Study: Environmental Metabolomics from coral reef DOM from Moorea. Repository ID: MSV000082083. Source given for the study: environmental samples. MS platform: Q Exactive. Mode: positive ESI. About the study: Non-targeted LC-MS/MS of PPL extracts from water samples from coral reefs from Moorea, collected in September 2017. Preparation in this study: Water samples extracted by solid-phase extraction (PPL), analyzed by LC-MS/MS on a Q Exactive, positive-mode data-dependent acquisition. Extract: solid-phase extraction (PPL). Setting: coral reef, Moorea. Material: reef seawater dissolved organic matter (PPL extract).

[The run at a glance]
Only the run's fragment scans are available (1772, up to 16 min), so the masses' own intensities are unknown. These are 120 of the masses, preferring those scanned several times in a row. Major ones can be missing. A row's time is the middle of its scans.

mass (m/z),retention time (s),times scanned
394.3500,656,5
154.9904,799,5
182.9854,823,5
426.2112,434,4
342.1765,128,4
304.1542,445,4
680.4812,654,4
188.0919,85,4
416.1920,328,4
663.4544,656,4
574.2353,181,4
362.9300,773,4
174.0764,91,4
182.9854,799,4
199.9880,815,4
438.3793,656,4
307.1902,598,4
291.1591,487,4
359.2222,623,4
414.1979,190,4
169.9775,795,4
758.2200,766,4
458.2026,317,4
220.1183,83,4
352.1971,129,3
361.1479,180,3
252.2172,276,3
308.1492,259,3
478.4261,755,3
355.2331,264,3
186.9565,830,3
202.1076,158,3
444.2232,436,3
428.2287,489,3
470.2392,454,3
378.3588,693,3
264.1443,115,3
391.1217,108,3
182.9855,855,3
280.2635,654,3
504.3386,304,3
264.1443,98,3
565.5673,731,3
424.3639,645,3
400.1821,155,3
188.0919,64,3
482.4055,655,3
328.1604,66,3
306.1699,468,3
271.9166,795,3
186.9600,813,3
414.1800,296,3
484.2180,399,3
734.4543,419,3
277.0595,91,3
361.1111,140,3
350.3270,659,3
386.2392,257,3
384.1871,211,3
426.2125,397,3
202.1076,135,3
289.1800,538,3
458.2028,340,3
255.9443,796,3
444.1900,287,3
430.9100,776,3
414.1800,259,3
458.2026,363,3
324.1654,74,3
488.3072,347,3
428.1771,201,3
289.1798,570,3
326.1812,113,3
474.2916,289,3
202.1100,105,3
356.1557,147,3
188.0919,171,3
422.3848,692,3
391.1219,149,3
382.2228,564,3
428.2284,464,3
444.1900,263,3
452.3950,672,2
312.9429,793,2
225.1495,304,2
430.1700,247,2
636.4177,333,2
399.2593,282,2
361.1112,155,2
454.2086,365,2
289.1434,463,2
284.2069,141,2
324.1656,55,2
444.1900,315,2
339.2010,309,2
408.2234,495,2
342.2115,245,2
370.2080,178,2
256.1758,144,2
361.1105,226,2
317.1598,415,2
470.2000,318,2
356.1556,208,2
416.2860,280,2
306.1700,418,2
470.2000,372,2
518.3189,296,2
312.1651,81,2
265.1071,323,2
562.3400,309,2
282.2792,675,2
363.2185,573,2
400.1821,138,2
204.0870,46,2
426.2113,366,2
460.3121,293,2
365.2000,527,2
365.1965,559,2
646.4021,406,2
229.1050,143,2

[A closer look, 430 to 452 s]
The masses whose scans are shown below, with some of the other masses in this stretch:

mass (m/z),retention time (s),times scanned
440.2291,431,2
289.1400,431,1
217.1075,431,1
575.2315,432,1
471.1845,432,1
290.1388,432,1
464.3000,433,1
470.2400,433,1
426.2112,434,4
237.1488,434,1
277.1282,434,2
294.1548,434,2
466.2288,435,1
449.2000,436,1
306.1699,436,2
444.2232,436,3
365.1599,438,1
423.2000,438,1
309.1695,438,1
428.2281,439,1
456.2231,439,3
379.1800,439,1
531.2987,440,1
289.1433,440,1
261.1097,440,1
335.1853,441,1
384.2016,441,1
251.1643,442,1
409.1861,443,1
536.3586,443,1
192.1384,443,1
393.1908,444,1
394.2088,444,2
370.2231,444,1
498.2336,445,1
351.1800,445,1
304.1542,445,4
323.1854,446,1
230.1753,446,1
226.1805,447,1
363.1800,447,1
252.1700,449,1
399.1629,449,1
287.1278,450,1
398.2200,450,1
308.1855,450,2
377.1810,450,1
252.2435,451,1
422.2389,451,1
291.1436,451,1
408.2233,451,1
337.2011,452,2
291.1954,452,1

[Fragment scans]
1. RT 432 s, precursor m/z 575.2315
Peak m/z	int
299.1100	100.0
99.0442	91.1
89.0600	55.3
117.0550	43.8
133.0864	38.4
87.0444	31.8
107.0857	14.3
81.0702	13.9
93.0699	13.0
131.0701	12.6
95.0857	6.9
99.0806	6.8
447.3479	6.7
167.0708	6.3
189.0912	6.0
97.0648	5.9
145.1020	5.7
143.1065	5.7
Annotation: Ion C24H40NaO14+, likely [2M+Na]+ of C12H20O7; structure open. Estimated probability 0.93. Likely class: Carboxylic acids and derivatives. This ion alone may not settle the call.
Peaks: 81.0702 C6H9+; 87.0444 C4H7O2+; 89.0600 C4H9O2+; 93.0699 C7H9+; 95.0857 C7H11+; 97.0648 C6H9O+; 99.0442 C5H7O2+; 99.0806 C6H11O+; 107.0857 C8H11+; 117.0550 C5H9O3+; 131.0701 C6H11O3+; 133.0864 C6H13O3+; 143.1065 C8H15O2+; 145.1020 C11H13+; 167.0708 C9H11O3+; 189.0912 C12H13O2+; 299.1100 C12H20NaO7+

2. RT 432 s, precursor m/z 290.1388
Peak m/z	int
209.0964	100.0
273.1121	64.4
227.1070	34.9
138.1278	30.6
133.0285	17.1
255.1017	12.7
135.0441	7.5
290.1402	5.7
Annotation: Ion formula C16H20NO4+; adduct and structure open. Estimated probability 1.00.
Peaks: 133.0285 C8H5O2+; 135.0441 C8H7O2+; 209.0964 C15H13O+; 227.1070 C15H15O2+ loss of CH5NO2; 255.1017 C16H15O3+ loss of H2O + NH3; 273.1121 C16H17O4+ loss of NH3; 290.1402 C16H20NO4+ precursor

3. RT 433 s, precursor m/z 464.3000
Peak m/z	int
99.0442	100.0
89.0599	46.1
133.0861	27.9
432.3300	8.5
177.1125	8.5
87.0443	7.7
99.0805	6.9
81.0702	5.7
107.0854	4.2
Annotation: Fragments with one fitting formula: 133.0861 C6H13O3+, 99.0805 C6H11O+, 99.0442 C5H7O2+, 89.0599 C4H9O2+, 87.0443 C4H7O2+, 81.0702 C6H9+. Candidate ion formulas, none certain: C26H42NO6+ 0.22. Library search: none.

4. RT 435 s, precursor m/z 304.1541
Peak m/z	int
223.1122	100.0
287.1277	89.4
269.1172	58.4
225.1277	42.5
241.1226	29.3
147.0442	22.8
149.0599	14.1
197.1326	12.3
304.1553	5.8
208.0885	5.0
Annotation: Ion C17H22NO4+, likely [M+NH4]+ of C17H18O4; structure open. Estimated probability 0.96.
Peaks: 147.0442 C9H7O2+; 149.0599 C9H9O2+; 197.1326 C15H17+; 223.1122 C16H15O+; 225.1277 C16H17O+ loss of CH5NO3; 241.1226 C16H17O2+ loss of CH5NO2; 269.1172 C17H17O3+ loss of H2O + NH3; 287.1277 C17H19O4+ loss of NH3; 304.1553 C17H22NO4+ precursor

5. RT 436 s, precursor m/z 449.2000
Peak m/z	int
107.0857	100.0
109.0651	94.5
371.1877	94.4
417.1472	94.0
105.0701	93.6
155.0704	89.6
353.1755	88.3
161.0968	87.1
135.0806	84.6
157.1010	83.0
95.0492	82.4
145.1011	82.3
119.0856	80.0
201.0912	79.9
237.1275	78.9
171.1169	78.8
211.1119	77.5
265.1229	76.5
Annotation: Best ion formula, uncertain: C20H33O11+. A better scan would help confirm this. Estimated probability 0.66.
Structure candidates for C20H32O11 [M+H]+, most likely first: CC(O)CC(=O)OC(C)CC(=O)OC(C)CC(=O)OC(C)CC(=O)OC(C)CC(=O)O (17%); not listed (83%)
Peaks: 95.0492 C6H7O+; 105.0701 C8H9+; 107.0857 C8H11+; 109.0651 C7H9O+; 119.0856 C9H11+; 135.0806 C9H11O+; 145.1011 C11H13+; 155.0704 C8H11O3+; 157.1010 C12H13+; 161.0968 C11H13O+; 171.1169 C13H15+; 201.0912 C13H13O2+; 211.1119 C15H15O+; 237.1275 C17H17O+

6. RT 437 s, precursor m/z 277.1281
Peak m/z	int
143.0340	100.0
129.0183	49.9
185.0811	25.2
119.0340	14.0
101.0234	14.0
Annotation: Appears at about the same time as scan 1, and the two masses fit one molecule, C12H20O7, as [2M+Na]+ there and [M+H]+ here. [M+H]+ of C12H20O7; best candidate, uncertain: CCCCOC(=O)CC(O)(CC(=O)OC)C(=O)OC. Estimated probability 0.50.
Structure candidates for C12H20O7 [M+H]+, most likely first: CCCCOC(=O)CC(O)(CC(=O)OC)C(=O)OC (50%); not listed (50%)
Peaks: 101.0234 C4H5O3+; 119.0340 C4H7O4+; 129.0183 C5H5O4+; 143.0340 C6H7O4+; 185.0811 C9H13O4+ loss of C3H8O3

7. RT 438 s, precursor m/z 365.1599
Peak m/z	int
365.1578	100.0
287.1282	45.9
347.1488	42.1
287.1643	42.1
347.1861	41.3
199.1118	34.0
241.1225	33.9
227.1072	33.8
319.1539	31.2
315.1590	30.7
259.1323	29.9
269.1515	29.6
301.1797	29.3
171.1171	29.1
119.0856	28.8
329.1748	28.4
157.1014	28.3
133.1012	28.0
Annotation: Ion formula C19H25O7+; adduct and structure open. Estimated probability 0.99.
Peaks: 119.0856 C9H11+; 133.1012 C10H13+; 157.1014 C12H13+; 171.1171 C13H15+; 199.1118 C14H15O+; 227.1072 C15H15O2+; 241.1225 C16H17O2+; 259.1323 C16H19O3+; 287.1282 C17H19O4+ loss of C2H6O3; 287.1643 C18H23O3+ loss of CH2O4; 319.1539 C18H23O5+ loss of CH2O2; 347.1488 C19H23O6+ loss of H2O; 365.1578 C19H25O7+ precursor

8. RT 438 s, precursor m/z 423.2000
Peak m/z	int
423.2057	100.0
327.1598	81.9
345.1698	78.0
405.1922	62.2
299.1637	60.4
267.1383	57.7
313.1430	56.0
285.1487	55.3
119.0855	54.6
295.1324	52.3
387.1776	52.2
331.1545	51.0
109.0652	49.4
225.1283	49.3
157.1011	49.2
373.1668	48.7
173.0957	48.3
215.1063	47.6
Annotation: Ion C22H31O8+, likely [M+H]+ of C22H30O8; structure open. Estimated probability 0.91.
Peaks: 109.0652 C7H9O+; 119.0855 C9H11+; 157.1011 C12H13+; 173.0957 C12H13O+; 215.1063 C14H15O2+; 225.1283 C16H17O+; 285.1487 C18H21O3+; 295.1324 C19H19O3+; 299.1637 C19H23O3+; 313.1430 C19H21O4+; 327.1598 C20H23O4+; 331.1545 C19H23O5+ loss of C3H8O3; 345.1698 C20H25O5+ loss of C2H6O3; 405.1922 C22H29O7+ loss of H2O; 423.2057 C22H31O8+ precursor

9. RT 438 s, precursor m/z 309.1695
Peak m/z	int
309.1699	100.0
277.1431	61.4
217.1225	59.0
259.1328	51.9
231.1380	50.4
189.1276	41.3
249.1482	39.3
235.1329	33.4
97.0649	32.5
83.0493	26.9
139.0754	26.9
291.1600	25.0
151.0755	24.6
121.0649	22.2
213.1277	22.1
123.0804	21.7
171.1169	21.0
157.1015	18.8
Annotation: Ion formula C17H25O5+; adduct and structure open. Estimated probability 1.00.
Peaks: 83.0493 C5H7O+; 97.0649 C6H9O+; 121.0649 C8H9O+; 123.0804 C8H11O+; 139.0754 C8H11O2+; 151.0755 C9H11O2+; 157.1015 C12H13+; 171.1169 C13H15+; 189.1276 C13H17O+; 213.1277 C15H17O+; 217.1225 C14H17O2+ loss of C3H8O3; 231.1380 C15H19O2+ loss of C2H6O3; 235.1329 C14H19O3+ loss of C3H6O2; 249.1482 C15H21O3+ loss of C2H4O2; 259.1328 C16H19O3+; 277.1431 C16H21O4+ loss of CH4O; 291.1600 C17H23O4+ loss of H2O; 309.1699 C17H25O5+ precursor

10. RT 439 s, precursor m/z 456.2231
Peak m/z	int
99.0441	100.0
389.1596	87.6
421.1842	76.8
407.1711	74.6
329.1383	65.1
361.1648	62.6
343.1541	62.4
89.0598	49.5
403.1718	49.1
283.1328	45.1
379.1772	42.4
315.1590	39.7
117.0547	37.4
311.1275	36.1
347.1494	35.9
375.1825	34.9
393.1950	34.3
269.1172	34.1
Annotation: Ion C22H34NO9+, likely [M+NH4]+ of C22H30O9; structure open. Estimated probability 0.98.
Structure candidates for C22H30O9 [M+NH4]+, most likely first: COC1C(=O)OC2OC34C(=O)OC5CC(C(C)(C)C)C21C53CC1OC(O)C(C)C14OC (12%); not listed (88%)
Peaks: 89.0598 C4H9O2+; 99.0441 C5H7O2+; 117.0547 C5H9O3+; 311.1275 C19H19O4+; 315.1590 C19H23O4+; 329.1383 C19H21O5+; 343.1541 C20H23O5+; 347.1494 C19H23O6+; 361.1648 C20H25O6+; 389.1596 C21H25O7+; 407.1711 C21H27O8+

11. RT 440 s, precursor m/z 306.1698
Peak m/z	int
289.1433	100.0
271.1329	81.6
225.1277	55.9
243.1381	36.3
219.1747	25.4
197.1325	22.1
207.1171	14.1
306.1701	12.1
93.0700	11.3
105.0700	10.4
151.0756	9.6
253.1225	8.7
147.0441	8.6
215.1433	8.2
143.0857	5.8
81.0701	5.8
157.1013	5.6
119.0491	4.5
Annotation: Level 3: related to the [M+NH4]+ ion of 11a-Hydroxy-4,4,9-trimethyl-9-vinyl-1,2,3,4,9,10,11,11a-octahydrodibenzo[c,e]oxepine-5,7-dione, C=CC1(C)C=C2C(=O)OC(=O)C3=C(CCCC3(C)C)C2(O)CC1, with -C2H4 (-28.0313 Da). That gives C17H20O4 ([M+NH4]+). The formula is firmer than the structure.
Peaks: 93.0700 C7H9+; 105.0700 C8H9+; 143.0857 C11H11+; 157.1013 C12H13+; 197.1325 C15H17+; 207.1171 C16H15+; 225.1277 C16H17O+; 243.1381 C16H19O2+ loss of CH5NO2; 253.1225 C17H17O2+ loss of 2 H2O + NH3; 271.1329 C17H19O3+ loss of H2O + NH3; 289.1433 C17H21O4+ loss of NH3; 306.1701 C17H24NO4+ precursor

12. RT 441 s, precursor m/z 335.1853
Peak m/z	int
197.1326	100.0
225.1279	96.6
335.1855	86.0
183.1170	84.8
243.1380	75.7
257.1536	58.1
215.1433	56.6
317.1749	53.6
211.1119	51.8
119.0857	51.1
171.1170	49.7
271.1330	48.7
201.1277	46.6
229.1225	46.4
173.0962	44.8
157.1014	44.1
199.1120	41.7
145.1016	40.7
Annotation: Ion formula C19H27O5+; adduct and structure open. Estimated probability 1.00.
Peaks: 119.0857 C9H11+; 145.1016 C11H13+; 157.1014 C12H13+; 171.1170 C13H15+; 173.0962 C12H13O+; 183.1170 C14H15+; 197.1326 C15H17+; 199.1120 C14H15O+; 201.1277 C14H17O+; 215.1433 C15H19O+; 225.1279 C16H17O+; 229.1225 C15H17O2+; 243.1380 C16H19O2+ loss of C3H8O3; 257.1536 C17H21O2+ loss of C2H6O3; 271.1330 C17H19O3+; 317.1749 C19H25O4+ loss of H2O; 335.1855 C19H27O5+ precursor

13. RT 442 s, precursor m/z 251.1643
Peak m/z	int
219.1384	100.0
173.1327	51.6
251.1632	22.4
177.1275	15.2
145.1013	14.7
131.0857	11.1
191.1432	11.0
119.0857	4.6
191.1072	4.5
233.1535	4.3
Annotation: Ion C15H23O3+, likely [M+H]+ of C15H22O3; structure open. Estimated probability 0.92.
Peaks: 119.0857 C9H11+; 131.0857 C10H11+; 145.1013 C11H13+; 173.1327 C13H17+ loss of C2H6O3; 177.1275 C12H17O+ loss of C3H6O2; 191.1072 C12H15O2+ loss of C3H8O; 191.1432 C13H19O+ loss of C2H4O2; 219.1384 C14H19O2+ loss of CH4O; 233.1535 C15H21O2+ loss of H2O; 251.1632 C15H23O3+ precursor

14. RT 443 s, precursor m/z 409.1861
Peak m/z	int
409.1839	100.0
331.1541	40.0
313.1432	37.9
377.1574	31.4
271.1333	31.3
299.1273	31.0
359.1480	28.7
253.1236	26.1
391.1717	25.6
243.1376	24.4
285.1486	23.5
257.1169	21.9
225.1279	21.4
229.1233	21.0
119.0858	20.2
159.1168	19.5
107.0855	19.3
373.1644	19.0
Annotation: Ion formula C21H29O8+; adduct and structure open. Estimated probability 1.00.
Peaks: 107.0855 C8H11+; 119.0858 C9H11+; 159.1168 C12H15+; 225.1279 C16H17O+; 229.1233 C15H17O2+; 243.1376 C16H19O2+; 257.1169 C16H17O3+; 271.1333 C17H19O3+; 285.1486 C18H21O3+; 299.1273 C18H19O4+; 313.1432 C19H21O4+; 331.1541 C19H23O5+ loss of C2H6O3; 359.1480 C20H23O6+; 373.1644 C21H25O6+ loss of 2 H2O; 409.1839 C21H29O8+ precursor

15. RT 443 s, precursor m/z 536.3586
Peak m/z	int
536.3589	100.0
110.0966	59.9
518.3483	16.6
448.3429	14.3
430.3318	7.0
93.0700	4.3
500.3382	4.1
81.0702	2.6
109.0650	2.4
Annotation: Ion formula C30H50NO7+; adduct and structure open. Estimated probability 0.99.
Peaks: 81.0702 C6H9+; 93.0700 C7H9+; 109.0650 C7H9O+; 110.0966 C7H12N+; 430.3318 C27H44NO3+; 448.3429 C27H46NO4+ loss of C3H4O3; 500.3382 C30H46NO5+ loss of 2 H2O; 518.3483 C30H48NO6+ loss of H2O; 536.3589 C30H50NO7+ precursor

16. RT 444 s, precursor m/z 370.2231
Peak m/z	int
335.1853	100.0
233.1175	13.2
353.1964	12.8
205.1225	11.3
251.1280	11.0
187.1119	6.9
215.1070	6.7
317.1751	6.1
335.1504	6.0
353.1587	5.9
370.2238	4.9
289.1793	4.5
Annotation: Ion C19H32NO6+, likely [M+NH4]+ of C19H28O6; structure open. Estimated probability 0.98.
Peaks: 187.1119 C13H15O+; 205.1225 C13H17O2+; 251.1280 C14H19O4+; 289.1793 C18H25O3+; 317.1751 C19H25O4+ loss of 2 H2O + NH3; 335.1853 C19H27O5+ loss of H2O + NH3; 353.1964 C19H29O6+ loss of NH3; 370.2238 C19H32NO6+ precursor

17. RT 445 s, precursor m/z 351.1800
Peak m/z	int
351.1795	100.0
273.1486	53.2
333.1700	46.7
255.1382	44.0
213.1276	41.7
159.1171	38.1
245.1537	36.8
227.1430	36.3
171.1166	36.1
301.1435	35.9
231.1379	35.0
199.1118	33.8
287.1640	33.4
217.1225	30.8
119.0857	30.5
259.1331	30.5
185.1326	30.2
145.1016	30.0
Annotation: Ion formula C19H27O6+; adduct and structure open. Estimated probability 1.00.
Peaks: 119.0857 C9H11+; 145.1016 C11H13+; 159.1171 C12H15+; 171.1166 C13H15+; 185.1326 C14H17+; 199.1118 C14H15O+; 213.1276 C15H17O+; 217.1225 C14H17O2+; 227.1430 C16H19O+; 231.1379 C15H19O2+; 245.1537 C16H21O2+; 255.1382 C17H19O2+; 259.1331 C16H19O3+ loss of C3H8O3; 273.1486 C17H21O3+ loss of C2H6O3; 287.1640 C18H23O3+ loss of CH2O2 + H2O; 301.1435 C18H21O4+; 333.1700 C19H25O5+ loss of H2O; 351.1795 C19H27O6+ precursor

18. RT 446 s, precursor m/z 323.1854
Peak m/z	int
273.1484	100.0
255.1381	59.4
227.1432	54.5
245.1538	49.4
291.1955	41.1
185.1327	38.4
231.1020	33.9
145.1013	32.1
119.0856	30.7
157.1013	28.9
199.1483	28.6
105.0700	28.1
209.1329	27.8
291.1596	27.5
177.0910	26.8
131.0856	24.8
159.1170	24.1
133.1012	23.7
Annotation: Ion formula C18H27O5+; adduct and structure open. Estimated probability 1.00.
Peaks: 105.0700 C8H9+; 119.0856 C9H11+; 131.0856 C10H11+; 133.1012 C10H13+; 145.1013 C11H13+; 157.1013 C12H13+; 159.1170 C12H15+; 177.0910 C11H13O2+; 185.1327 C14H17+; 199.1483 C15H19+; 209.1329 C16H17+; 227.1432 C16H19O+; 245.1538 C16H21O2+ loss of C2H6O3; 255.1381 C17H19O2+; 273.1484 C17H21O3+; 291.1596 C17H23O4+ loss of CH4O

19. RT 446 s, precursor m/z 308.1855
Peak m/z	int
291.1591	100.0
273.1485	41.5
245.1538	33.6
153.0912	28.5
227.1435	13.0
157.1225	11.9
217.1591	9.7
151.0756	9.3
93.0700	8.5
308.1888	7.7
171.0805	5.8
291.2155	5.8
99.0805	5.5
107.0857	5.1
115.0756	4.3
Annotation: Ion C17H26NO4+, likely [M+NH4]+ of C17H22O4; structure open. Estimated probability 0.98.
Peaks: 93.0700 C7H9+; 99.0805 C6H11O+; 107.0857 C8H11+; 115.0756 C6H11O2+; 151.0756 C9H11O2+; 153.0912 C9H13O2+; 157.1225 C9H17O2+; 217.1591 C15H21O+ loss of C2H5NO3; 227.1435 C16H19O+; 245.1538 C16H21O2+ loss of CH5NO2; 273.1485 C17H21O3+ loss of H2O + NH3; 291.1591 C17H23O4+ loss of NH3; 308.1888 C17H26NO4+ precursor

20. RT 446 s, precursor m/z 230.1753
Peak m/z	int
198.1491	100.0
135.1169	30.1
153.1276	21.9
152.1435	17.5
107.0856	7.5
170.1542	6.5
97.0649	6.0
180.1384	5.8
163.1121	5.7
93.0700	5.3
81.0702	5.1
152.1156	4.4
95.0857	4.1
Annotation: Ion C12H24NO3+, likely [M+H]+ of C12H23NO3; structure open. Estimated probability 1.00.
Peaks: 81.0702 C6H9+; 93.0700 C7H9+; 95.0857 C7H11+; 97.0649 C6H9O+; 107.0856 C8H11+; 135.1169 C10H15+; 152.1435 C10H18N+ loss of C2H6O3; 153.1276 C10H17O+ loss of C2H7NO2; 163.1121 C11H15O+; 170.1542 C10H20NO+ loss of C2H4O2; 180.1384 C11H18NO+; 198.1491 C11H20NO2+ loss of CH4O

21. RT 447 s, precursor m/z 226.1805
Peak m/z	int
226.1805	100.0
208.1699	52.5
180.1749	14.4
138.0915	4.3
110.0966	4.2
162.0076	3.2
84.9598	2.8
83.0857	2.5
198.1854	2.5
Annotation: Ion C13H24NO2+, likely [M+H]+ of C13H23NO2; structure open. Estimated probability 0.87.
Peaks: 83.0857 C6H11+; 110.0966 C7H12N+; 138.0915 C8H12NO+ loss of C5H12O; 180.1749 C12H22N+ loss of CH2O2; 198.1854 C12H24NO+ loss of CO; 208.1699 C13H22NO+ loss of H2O; 226.1805 C13H24NO2+ precursor

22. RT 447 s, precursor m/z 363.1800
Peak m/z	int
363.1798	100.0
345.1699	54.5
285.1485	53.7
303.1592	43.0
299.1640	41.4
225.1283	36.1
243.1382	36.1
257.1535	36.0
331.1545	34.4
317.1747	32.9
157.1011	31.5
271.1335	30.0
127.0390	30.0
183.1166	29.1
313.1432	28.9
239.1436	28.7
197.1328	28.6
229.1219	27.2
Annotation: Ion formula C20H27O6+; adduct and structure open. Estimated probability 1.00.
Peaks: 127.0390 C6H7O3+; 157.1011 C12H13+; 183.1166 C14H15+; 197.1328 C15H17+; 225.1283 C16H17O+; 229.1219 C15H17O2+; 239.1436 C17H19O+; 243.1382 C16H19O2+; 257.1535 C17H21O2+; 271.1335 C17H19O3+ loss of C3H8O3; 285.1485 C18H21O3+ loss of C2H6O3; 299.1640 C19H23O3+ loss of CH2O2 + H2O; 303.1592 C18H23O4+ loss of C2H4O2; 313.1432 C19H21O4+; 317.1747 C19H25O4+ loss of CH2O2; 331.1545 C19H23O5+ loss of CH4O; 345.1699 C20H25O5+ loss of H2O; 363.1798 C20H27O6+ precursor

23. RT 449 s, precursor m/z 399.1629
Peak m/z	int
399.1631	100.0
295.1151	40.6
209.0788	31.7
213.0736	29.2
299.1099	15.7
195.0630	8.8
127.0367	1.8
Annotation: Ion C17H28NaO9+, likely [M+Na]+ of C17H28O9; structure open. Estimated probability 0.99. Likely class: Carboxylic acids and derivatives.
Structure candidates for C17H28O9 [M+Na]+, most likely first: COC(=O)CC(C)OC(=O)CC(C)OC(=O)CC(C)OC(=O)CC(C)O (in silico) (20%); not listed (80%)
Peaks: 127.0367 C4H8NaO3+; 195.0630 C8H12NaO4+; 209.0788 C9H14NaO4+; 213.0736 C8H14NaO5+; 295.1151 C13H20NaO6+; 299.1099 C12H20NaO7+; 399.1631 C17H28NaO9+ precursor

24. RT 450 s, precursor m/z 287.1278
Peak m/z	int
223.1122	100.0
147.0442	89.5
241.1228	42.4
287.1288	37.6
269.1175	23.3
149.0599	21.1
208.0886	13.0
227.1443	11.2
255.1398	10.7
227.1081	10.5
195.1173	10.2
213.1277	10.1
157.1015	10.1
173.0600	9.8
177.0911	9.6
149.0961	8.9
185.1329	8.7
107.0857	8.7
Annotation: This mass peaks at the same time as that of scan 4, and together they fit one molecule, C17H18O4, as [M+NH4]+ there and [M+H]+ here. The ion is then C17H19O4+.
Peaks: 107.0857 C8H11+; 147.0442 C9H7O2+; 149.0599 C9H9O2+; 149.0961 C10H13O+; 157.1015 C12H13+; 173.0600 C11H9O2+; 177.0911 C11H13O2+; 185.1329 C14H17+; 195.1173 C15H15+ loss of C2H4O4; 208.0886 C15H12O+•; 213.1277 C15H17O+ loss of C2H2O3; 223.1122 C16H15O+ loss of CH2O2 + H2O; 241.1228 C16H17O2+ loss of CH2O2; 269.1175 C17H17O3+ loss of H2O; 287.1288 C17H19O4+ precursor

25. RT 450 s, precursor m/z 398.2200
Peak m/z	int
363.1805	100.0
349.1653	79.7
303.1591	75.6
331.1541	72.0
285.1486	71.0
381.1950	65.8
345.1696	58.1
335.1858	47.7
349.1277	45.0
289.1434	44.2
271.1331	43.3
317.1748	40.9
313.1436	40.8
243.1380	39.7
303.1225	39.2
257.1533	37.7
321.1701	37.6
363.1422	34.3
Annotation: Ion C20H32NO7+, likely [M+NH4]+ of C20H28O7; structure open. Estimated probability 0.97.
Peaks: 257.1533 C17H21O2+; 271.1331 C17H19O3+; 285.1486 C18H21O3+; 289.1434 C17H21O4+; 303.1225 C17H19O5+; 303.1591 C18H23O4+; 313.1436 C19H21O4+; 317.1748 C19H25O4+; 321.1701 C18H25O5+ loss of C2H7NO2; 331.1541 C19H23O5+; 335.1858 C19H27O5+ loss of CH5NO2; 345.1696 C20H25O5+ loss of 2 H2O + NH3; 349.1653 C19H25O6+; 363.1805 C20H27O6+ loss of H2O + NH3

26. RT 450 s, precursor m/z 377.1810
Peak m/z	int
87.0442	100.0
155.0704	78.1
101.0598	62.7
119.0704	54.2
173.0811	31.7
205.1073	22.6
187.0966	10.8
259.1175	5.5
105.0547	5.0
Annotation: Comes out with scan 23, and the two masses fit one molecule, C17H28O9, as [M+Na]+ there and [M+H]+ here. The ion is then C17H29O9+.
Peaks: 87.0442 C4H7O2+; 101.0598 C5H9O2+; 105.0547 C4H9O3+; 119.0704 C5H11O3+; 155.0704 C8H11O3+; 173.0811 C8H13O4+; 187.0966 C9H15O4+; 205.1073 C9H17O5+; 259.1175 C12H19O6+

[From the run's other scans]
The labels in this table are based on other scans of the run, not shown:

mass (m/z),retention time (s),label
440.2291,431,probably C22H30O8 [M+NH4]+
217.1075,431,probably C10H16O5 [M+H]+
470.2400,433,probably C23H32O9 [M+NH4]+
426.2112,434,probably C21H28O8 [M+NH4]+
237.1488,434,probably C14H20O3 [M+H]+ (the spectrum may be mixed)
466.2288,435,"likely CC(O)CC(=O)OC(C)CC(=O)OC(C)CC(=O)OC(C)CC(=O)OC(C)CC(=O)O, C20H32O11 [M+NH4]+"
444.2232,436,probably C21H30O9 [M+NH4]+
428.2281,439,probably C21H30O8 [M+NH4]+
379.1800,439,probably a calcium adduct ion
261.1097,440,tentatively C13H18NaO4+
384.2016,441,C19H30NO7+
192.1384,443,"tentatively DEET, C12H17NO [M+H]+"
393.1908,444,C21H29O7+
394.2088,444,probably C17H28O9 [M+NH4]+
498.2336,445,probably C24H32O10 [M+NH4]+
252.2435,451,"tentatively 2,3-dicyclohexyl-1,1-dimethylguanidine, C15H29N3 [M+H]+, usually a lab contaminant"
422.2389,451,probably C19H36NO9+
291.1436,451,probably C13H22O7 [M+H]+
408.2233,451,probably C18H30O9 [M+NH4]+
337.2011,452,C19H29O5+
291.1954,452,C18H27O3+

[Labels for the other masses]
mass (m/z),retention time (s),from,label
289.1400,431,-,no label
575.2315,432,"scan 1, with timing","probably [2M+Na]+ of the molecule that gives 277.1282 (tentatively CCCCOC(=O)CC(O)(CC(=O)OC)C(=O)OC), usually a lab contaminant"
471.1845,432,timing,probably [M+Na]+ of the molecule that gives 466.2288 (C20H32O11)
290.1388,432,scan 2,C16H20NO4+
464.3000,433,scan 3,no label
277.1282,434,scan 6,"tentatively CCCCOC(=O)CC(O)(CC(=O)OC)C(=O)OC, C12H20O7 [M+H]+, usually a lab contaminant"
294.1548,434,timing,"probably [M+NH4]+ of the molecule that gives 277.1282 (tentatively CCCCOC(=O)CC(O)(CC(=O)OC)C(=O)OC), usually a lab contaminant"
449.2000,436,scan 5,tentatively C20H33O11+
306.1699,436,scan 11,probably C17H20O4 [M+NH4]+
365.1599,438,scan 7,C19H25O7+
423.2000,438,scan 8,probably C22H30O8 [M+H]+
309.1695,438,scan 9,C17H25O5+
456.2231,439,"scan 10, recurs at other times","probably C22H30O9 [M+NH4]+ (perhaps background, or a peak's tail)"
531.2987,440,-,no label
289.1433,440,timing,probably [M+H]+ of the molecule that gives 306.1699 (C17H20O4)
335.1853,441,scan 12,C19H27O5+
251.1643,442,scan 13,probably C15H22O3 [M+H]+
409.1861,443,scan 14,C21H29O8+
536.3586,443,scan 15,C30H50NO7+
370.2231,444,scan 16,probably C19H28O6 [M+NH4]+
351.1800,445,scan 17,C19H27O6+
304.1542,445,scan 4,probably C17H18O4 [M+NH4]+
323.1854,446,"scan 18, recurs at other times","C18H27O5+ (perhaps background, or a peak's tail)"
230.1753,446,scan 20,probably C12H23NO3 [M+H]+
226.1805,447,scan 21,probably C13H23NO2 [M+H]+
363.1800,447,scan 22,C20H27O6+
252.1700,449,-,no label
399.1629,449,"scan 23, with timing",probably [M+Na]+ of the molecule that gives 377.1810 (C17H28O9)
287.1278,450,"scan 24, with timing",probably [M+H]+ of the molecule that gives 304.1542 (C17H18O4)
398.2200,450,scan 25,probably C20H28O7 [M+NH4]+
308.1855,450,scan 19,probably C17H22O4 [M+NH4]+
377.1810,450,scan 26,probably C17H28O9 [M+H]+

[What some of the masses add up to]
- At 434 s, 3 masses probably come from one molecule, tentatively CCCCOC(=O)CC(O)(CC(=O)OC)C(=O)OC (C12H20O7), usually a lab contaminant: 277.1282 [M+H]+, 294.1548 [M+NH4]+ and 575.2315 [2M+Na]+.
- At 435 s, 2 masses probably come from one molecule, likely CC(O)CC(=O)OC(C)CC(=O)OC(C)CC(=O)OC(C)CC(=O)OC(C)CC(=O)O (C20H32O11): 466.2288 [M+NH4]+ and 471.1845 [M+Na]+.
- At 436 s, 2 masses probably come from one molecule, C17H20O4: 306.1699 [M+NH4]+ and 289.1433 [M+H]+.
- At 445 s, 2 masses probably come from one molecule, C17H18O4: 304.1542 [M+NH4]+ and 287.1278 [M+H]+.
- At 450 s, 2 masses probably come from one molecule, C17H28O9: 377.1810 [M+H]+ and 399.1629 [M+Na]+.